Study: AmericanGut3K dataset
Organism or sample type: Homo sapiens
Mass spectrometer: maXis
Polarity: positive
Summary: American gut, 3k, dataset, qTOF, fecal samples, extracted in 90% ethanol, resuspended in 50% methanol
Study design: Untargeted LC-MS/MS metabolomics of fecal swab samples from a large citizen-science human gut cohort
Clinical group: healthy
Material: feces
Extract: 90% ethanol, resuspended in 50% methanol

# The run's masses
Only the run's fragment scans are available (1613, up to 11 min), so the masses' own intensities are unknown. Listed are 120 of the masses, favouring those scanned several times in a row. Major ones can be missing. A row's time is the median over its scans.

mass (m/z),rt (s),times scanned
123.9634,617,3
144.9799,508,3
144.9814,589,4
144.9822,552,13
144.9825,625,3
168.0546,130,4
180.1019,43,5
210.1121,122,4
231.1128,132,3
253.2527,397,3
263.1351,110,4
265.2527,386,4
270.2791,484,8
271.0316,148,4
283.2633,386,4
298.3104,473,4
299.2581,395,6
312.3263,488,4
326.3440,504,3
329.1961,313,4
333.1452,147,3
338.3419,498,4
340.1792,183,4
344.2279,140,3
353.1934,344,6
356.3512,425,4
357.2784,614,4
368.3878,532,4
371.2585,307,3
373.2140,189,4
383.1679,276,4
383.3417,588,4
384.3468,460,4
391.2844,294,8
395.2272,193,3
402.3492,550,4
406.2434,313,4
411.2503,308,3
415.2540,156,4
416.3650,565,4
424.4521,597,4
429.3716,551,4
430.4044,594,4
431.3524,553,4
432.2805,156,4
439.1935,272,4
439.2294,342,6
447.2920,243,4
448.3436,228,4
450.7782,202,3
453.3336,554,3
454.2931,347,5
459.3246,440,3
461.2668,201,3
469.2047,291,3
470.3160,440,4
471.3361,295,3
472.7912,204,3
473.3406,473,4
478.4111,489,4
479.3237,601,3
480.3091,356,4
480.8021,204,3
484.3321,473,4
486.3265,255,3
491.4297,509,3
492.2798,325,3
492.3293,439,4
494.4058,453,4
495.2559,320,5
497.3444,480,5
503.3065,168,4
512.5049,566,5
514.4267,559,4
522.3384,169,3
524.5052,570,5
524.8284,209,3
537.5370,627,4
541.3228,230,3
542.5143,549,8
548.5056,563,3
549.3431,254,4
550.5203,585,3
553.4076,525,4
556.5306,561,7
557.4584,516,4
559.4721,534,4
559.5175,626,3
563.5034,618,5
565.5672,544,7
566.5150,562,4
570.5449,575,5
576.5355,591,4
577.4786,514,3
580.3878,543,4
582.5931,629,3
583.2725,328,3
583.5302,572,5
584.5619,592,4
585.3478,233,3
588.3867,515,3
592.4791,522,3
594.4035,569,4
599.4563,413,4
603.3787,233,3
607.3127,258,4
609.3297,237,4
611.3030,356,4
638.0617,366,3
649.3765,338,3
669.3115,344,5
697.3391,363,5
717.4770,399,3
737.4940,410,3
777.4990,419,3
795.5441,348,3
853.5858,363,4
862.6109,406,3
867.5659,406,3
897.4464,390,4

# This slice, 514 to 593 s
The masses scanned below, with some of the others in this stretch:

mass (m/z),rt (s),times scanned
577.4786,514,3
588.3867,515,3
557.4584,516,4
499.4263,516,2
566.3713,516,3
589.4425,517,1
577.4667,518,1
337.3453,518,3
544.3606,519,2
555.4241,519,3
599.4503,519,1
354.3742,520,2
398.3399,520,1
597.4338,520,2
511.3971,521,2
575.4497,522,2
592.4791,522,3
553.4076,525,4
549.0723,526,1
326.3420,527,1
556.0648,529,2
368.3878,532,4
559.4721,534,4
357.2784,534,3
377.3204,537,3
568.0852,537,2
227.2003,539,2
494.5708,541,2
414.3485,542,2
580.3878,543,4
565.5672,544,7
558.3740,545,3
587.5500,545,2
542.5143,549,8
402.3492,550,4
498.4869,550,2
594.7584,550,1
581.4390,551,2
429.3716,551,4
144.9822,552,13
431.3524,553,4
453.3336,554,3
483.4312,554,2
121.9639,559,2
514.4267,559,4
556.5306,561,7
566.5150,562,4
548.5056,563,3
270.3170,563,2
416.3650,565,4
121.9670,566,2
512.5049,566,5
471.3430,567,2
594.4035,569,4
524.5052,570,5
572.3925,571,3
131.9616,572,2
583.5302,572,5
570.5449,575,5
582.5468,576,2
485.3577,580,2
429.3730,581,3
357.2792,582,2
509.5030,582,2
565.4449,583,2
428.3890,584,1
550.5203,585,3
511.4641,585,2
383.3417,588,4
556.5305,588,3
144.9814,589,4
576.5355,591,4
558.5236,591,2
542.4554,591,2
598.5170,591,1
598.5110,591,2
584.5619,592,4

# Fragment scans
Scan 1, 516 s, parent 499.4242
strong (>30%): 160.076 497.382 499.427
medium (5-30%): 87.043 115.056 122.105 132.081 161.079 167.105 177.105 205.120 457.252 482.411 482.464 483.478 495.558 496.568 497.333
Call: [M+H]+ of C32H54N2O2; a weak lead is N-behenoyl-5-hydroxytryptamide, CCCCCCCCCCCCCCCCCCCCCC(=O)NCCc1c[nH]c2ccc(O)cc12 or something close to it.

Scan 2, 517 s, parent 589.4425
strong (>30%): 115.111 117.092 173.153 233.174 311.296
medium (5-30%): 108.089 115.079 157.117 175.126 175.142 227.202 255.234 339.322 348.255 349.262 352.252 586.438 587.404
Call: Best ion formula, uncertain: C36H61O6+. A better scan would help confirm this.

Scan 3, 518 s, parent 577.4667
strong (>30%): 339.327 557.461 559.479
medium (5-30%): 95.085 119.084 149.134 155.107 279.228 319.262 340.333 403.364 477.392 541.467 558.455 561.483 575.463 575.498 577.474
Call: Best ion formula, uncertain: C32H65O8+. A better scan would help confirm this.

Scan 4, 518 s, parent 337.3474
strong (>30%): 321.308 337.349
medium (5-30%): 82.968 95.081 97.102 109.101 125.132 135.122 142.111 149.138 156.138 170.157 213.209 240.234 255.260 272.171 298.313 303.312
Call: Small ions: 125.132 C9H17+, 109.101 C8H13+, 97.102 C7H13+.

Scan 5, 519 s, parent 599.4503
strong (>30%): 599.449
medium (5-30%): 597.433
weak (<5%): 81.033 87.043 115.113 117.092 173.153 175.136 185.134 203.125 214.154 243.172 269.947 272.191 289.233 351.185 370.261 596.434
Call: Best ion formula, uncertain: C32H64NaO8+. A better scan would help confirm this.

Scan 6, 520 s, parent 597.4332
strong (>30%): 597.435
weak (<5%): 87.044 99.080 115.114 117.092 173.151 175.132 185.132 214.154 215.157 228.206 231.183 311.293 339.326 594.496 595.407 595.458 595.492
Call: Best ion formula, uncertain: C32H62NaO8+. Another ion of the same compound would help confirm this.

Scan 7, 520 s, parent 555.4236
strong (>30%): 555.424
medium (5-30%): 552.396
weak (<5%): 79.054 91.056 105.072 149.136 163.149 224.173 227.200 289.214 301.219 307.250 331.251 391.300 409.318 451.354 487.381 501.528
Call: Composition C30H60NaO7+; not identified further. A better scan would help confirm this.

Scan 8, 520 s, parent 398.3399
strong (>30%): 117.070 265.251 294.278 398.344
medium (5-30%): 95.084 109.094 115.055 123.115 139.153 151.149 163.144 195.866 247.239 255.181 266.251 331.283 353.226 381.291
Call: Best ion formula, uncertain: C27H44NO+. A better scan would help confirm this.

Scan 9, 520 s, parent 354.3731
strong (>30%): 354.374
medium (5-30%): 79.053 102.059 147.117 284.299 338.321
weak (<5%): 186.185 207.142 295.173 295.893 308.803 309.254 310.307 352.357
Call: Composition C23H48NO+; not identified further. A better scan would help confirm this.

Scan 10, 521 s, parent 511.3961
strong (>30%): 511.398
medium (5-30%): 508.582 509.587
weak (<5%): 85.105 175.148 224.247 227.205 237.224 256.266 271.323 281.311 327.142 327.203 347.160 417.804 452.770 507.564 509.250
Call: Best ion formula, uncertain: C28H56NaO6+. A better scan would help confirm this.

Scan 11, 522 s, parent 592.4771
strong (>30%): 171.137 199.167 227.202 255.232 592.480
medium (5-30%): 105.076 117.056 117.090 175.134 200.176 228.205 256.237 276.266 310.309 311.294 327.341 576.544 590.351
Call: Best ion formula, uncertain: C32H66NO8+. Another ion of the same compound would help confirm this.

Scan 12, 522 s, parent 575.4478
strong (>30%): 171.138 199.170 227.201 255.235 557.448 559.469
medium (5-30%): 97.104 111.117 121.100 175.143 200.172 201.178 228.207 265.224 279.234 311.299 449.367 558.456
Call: Best ion formula, uncertain: C32H63O8+. A better scan would help confirm this.
Candidates for C32H62O8 [M+H]+, with the chance of each:
  CCCCCCCCCCCC(=O)OCCOCCOCCOCCOCCOC(=O)CCCCCCCCC 0.10
  none of these 0.90

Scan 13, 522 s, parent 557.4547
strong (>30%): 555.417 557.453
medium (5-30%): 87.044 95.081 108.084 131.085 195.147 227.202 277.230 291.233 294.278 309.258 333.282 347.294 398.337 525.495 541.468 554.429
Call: Best ion formula, uncertain: C36H61O4+.

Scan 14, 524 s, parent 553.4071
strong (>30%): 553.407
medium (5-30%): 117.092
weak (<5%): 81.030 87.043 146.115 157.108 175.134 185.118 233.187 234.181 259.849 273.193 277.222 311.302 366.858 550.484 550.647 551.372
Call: Best ion formula, uncertain: C30H58NaO7+. Another ion of the same compound would help confirm this.

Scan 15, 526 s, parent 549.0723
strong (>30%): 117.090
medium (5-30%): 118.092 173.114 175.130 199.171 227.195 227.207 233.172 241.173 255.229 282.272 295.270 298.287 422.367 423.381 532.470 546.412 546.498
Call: Unassigned.

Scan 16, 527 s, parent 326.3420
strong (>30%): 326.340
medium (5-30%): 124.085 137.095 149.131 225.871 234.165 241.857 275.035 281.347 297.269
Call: Best ion formula, uncertain: C21H44NO+. A better scan would help confirm this.

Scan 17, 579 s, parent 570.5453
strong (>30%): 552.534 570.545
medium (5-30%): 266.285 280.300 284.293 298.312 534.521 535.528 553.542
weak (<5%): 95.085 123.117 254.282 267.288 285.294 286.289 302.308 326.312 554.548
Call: A weak lead: Cer 35:0;O3, C35H71NO4, [M+H]+.

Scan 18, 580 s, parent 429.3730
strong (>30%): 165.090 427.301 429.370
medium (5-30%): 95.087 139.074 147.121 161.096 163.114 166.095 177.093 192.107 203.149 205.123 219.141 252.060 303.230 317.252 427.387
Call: Composition C29H49O2+; not identified further.

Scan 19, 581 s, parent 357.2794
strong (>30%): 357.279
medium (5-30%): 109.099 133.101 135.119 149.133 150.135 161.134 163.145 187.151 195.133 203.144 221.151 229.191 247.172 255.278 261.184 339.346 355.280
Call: Composition C24H37O2+; not identified further.

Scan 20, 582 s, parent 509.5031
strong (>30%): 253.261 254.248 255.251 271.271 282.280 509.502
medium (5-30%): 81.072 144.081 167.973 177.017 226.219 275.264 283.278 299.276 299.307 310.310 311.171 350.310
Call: Best ion formula, uncertain: C32H65N2O2+. A better scan would help confirm this.

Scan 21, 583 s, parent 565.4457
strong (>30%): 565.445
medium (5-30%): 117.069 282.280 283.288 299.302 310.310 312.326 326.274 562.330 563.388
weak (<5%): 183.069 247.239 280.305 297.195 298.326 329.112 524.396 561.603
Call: Best ion formula, uncertain: C32H62NaO6+. Another ion of the same compound would help confirm this.

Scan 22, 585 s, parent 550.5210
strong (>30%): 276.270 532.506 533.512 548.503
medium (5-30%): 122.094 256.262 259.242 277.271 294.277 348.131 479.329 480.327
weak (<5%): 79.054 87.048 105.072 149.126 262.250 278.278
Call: Likely the lipid Cer 35:2;O2 (C35H67NO3, [M+H]+).

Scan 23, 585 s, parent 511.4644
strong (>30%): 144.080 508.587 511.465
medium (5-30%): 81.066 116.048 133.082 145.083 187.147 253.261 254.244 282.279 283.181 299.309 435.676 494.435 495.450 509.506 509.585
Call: Composition C34H59N2O+; not identified further. A better scan would help confirm this.

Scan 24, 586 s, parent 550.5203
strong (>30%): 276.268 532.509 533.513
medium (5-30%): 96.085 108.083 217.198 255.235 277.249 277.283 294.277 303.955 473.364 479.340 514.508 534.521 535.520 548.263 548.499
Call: Likely the lipid Cer 35:2;O2 (C35H67NO3, [M+H]+).

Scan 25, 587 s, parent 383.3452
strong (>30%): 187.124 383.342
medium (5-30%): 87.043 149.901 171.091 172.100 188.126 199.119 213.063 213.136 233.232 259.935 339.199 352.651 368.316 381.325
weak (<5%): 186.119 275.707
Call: Small ions: 171.091 C11H11N2+, 87.043 C4H7O2+.

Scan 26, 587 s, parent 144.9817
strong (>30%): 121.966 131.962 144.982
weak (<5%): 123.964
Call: Reads as inorganic or metal-containing ion.

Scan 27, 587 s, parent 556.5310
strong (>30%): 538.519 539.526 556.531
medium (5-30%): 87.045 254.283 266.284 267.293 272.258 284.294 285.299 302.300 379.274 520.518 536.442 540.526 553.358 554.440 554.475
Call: A weak lead: Cer 34:0;O3, C34H69NO4, [M+H]+.

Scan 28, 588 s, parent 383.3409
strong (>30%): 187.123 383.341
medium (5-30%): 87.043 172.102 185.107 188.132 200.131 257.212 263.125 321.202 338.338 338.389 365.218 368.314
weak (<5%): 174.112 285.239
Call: Best ion formula, uncertain: C26H43N2+. A better scan would help confirm this.

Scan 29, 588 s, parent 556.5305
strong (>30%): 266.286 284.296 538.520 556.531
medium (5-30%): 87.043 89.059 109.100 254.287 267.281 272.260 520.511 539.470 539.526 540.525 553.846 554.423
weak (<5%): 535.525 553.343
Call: Composition C34H70NO4+; not identified further. A better scan would help confirm this.

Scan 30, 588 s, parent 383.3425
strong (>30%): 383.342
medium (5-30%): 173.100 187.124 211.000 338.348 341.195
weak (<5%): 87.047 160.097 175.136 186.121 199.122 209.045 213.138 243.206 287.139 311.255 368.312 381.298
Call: Best ion formula, uncertain: C26H43N2+. A better scan would help confirm this.

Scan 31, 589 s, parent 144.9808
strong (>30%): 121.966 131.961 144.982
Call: Reads as inorganic or metal-containing ion.

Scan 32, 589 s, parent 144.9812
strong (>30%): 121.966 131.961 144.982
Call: Reads as inorganic or metal-containing ion.

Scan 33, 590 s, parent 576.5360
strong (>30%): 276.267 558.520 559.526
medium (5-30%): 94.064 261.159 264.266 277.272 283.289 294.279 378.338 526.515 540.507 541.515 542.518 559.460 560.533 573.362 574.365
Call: Ion C37H70NO3+, likely [M+H]+ of C37H69NO3; structure open. A better scan would help confirm this.

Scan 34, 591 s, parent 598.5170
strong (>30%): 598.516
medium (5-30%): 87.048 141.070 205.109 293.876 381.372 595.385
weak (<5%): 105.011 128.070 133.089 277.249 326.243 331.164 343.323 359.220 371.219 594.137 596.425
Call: Elutes with scan 33, and together they fit one molecule, C37H69NO3, as [M+H]+ there and [M+Na]+ here. So this ion is probably C37H69NNaO3+.

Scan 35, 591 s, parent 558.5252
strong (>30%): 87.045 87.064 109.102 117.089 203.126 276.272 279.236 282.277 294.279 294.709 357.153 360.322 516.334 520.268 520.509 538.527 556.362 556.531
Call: Composition C37H68NO2+; not identified further. Another ion of the same compound would help confirm this. Much of the strong signal is not assigned to this ion.

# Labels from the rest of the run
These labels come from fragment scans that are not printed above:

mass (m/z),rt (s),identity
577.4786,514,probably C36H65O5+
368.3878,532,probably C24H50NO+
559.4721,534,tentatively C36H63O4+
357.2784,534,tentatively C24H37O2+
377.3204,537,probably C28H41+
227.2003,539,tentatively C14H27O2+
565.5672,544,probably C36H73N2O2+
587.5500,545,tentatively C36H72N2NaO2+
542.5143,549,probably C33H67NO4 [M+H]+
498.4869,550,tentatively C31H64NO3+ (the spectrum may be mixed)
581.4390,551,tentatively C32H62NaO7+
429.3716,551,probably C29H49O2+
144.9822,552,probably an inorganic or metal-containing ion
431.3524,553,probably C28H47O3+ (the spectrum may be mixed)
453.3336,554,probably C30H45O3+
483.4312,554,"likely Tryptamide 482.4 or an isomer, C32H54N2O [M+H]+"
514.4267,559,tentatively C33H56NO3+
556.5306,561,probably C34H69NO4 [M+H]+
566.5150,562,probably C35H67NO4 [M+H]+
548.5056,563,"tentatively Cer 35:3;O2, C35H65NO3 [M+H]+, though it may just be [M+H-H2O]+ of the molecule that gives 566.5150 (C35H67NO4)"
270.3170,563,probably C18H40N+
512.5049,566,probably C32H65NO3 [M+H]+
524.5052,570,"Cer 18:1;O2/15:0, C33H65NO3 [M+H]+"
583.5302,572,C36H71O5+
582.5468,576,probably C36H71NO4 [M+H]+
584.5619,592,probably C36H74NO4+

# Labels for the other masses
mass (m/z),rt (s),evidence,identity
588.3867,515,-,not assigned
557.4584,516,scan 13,tentatively C36H61O4+
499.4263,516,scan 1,"tentatively N-behenoyl-5-hydroxytryptamide or an isomer, C32H54N2O2 [M+H]+"
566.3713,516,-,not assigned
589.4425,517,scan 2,tentatively C36H61O6+
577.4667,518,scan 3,tentatively C32H65O8+
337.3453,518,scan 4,not assigned
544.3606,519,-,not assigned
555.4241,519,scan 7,probably C30H60NaO7+
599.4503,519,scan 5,tentatively C32H64NaO8+
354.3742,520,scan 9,probably C23H48NO+
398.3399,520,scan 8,tentatively C27H44NO+
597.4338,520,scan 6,tentatively C32H62NaO8+
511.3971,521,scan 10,tentatively C28H56NaO6+
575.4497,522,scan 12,tentatively C32H63O8+
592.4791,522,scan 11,tentatively C32H66NO8+
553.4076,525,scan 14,tentatively C30H58NaO7+
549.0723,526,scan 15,not assigned
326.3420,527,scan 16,tentatively C21H44NO+
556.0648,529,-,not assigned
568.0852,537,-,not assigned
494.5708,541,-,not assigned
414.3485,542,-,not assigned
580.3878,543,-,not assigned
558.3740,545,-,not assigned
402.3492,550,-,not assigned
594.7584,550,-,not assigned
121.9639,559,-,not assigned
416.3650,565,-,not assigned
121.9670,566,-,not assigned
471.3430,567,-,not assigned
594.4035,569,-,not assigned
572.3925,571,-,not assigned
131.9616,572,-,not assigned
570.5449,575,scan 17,"tentatively Cer 35:0;O3, C35H71NO4 [M+H]+"
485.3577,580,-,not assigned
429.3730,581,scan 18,probably C29H49O2+
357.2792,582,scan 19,probably C24H37O2+
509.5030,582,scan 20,tentatively C32H65N2O2+
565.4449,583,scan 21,tentatively C32H62NaO6+
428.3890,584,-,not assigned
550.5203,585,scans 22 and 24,"likely Cer 35:2;O2, C35H67NO3 [M+H]+"
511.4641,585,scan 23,probably C34H59N2O+
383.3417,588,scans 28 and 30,tentatively C26H43N2+
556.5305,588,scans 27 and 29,"tentatively Cer 34:0;O3, C34H69NO4 [M+H]+"
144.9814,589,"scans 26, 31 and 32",probably an inorganic or metal-containing ion
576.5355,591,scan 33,probably C37H69NO3 [M+H]+
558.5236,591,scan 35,probably C37H68NO2+ (the spectrum may be mixed)
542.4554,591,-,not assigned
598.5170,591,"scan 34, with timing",probably [M+Na]+ of the molecule that gives 576.5355 (C37H69NO3)
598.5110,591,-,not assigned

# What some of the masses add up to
- At 591 s, 2 masses probably come from one molecule, C37H69NO3: 576.5355 [M+H]+ and 598.5170 [M+Na]+.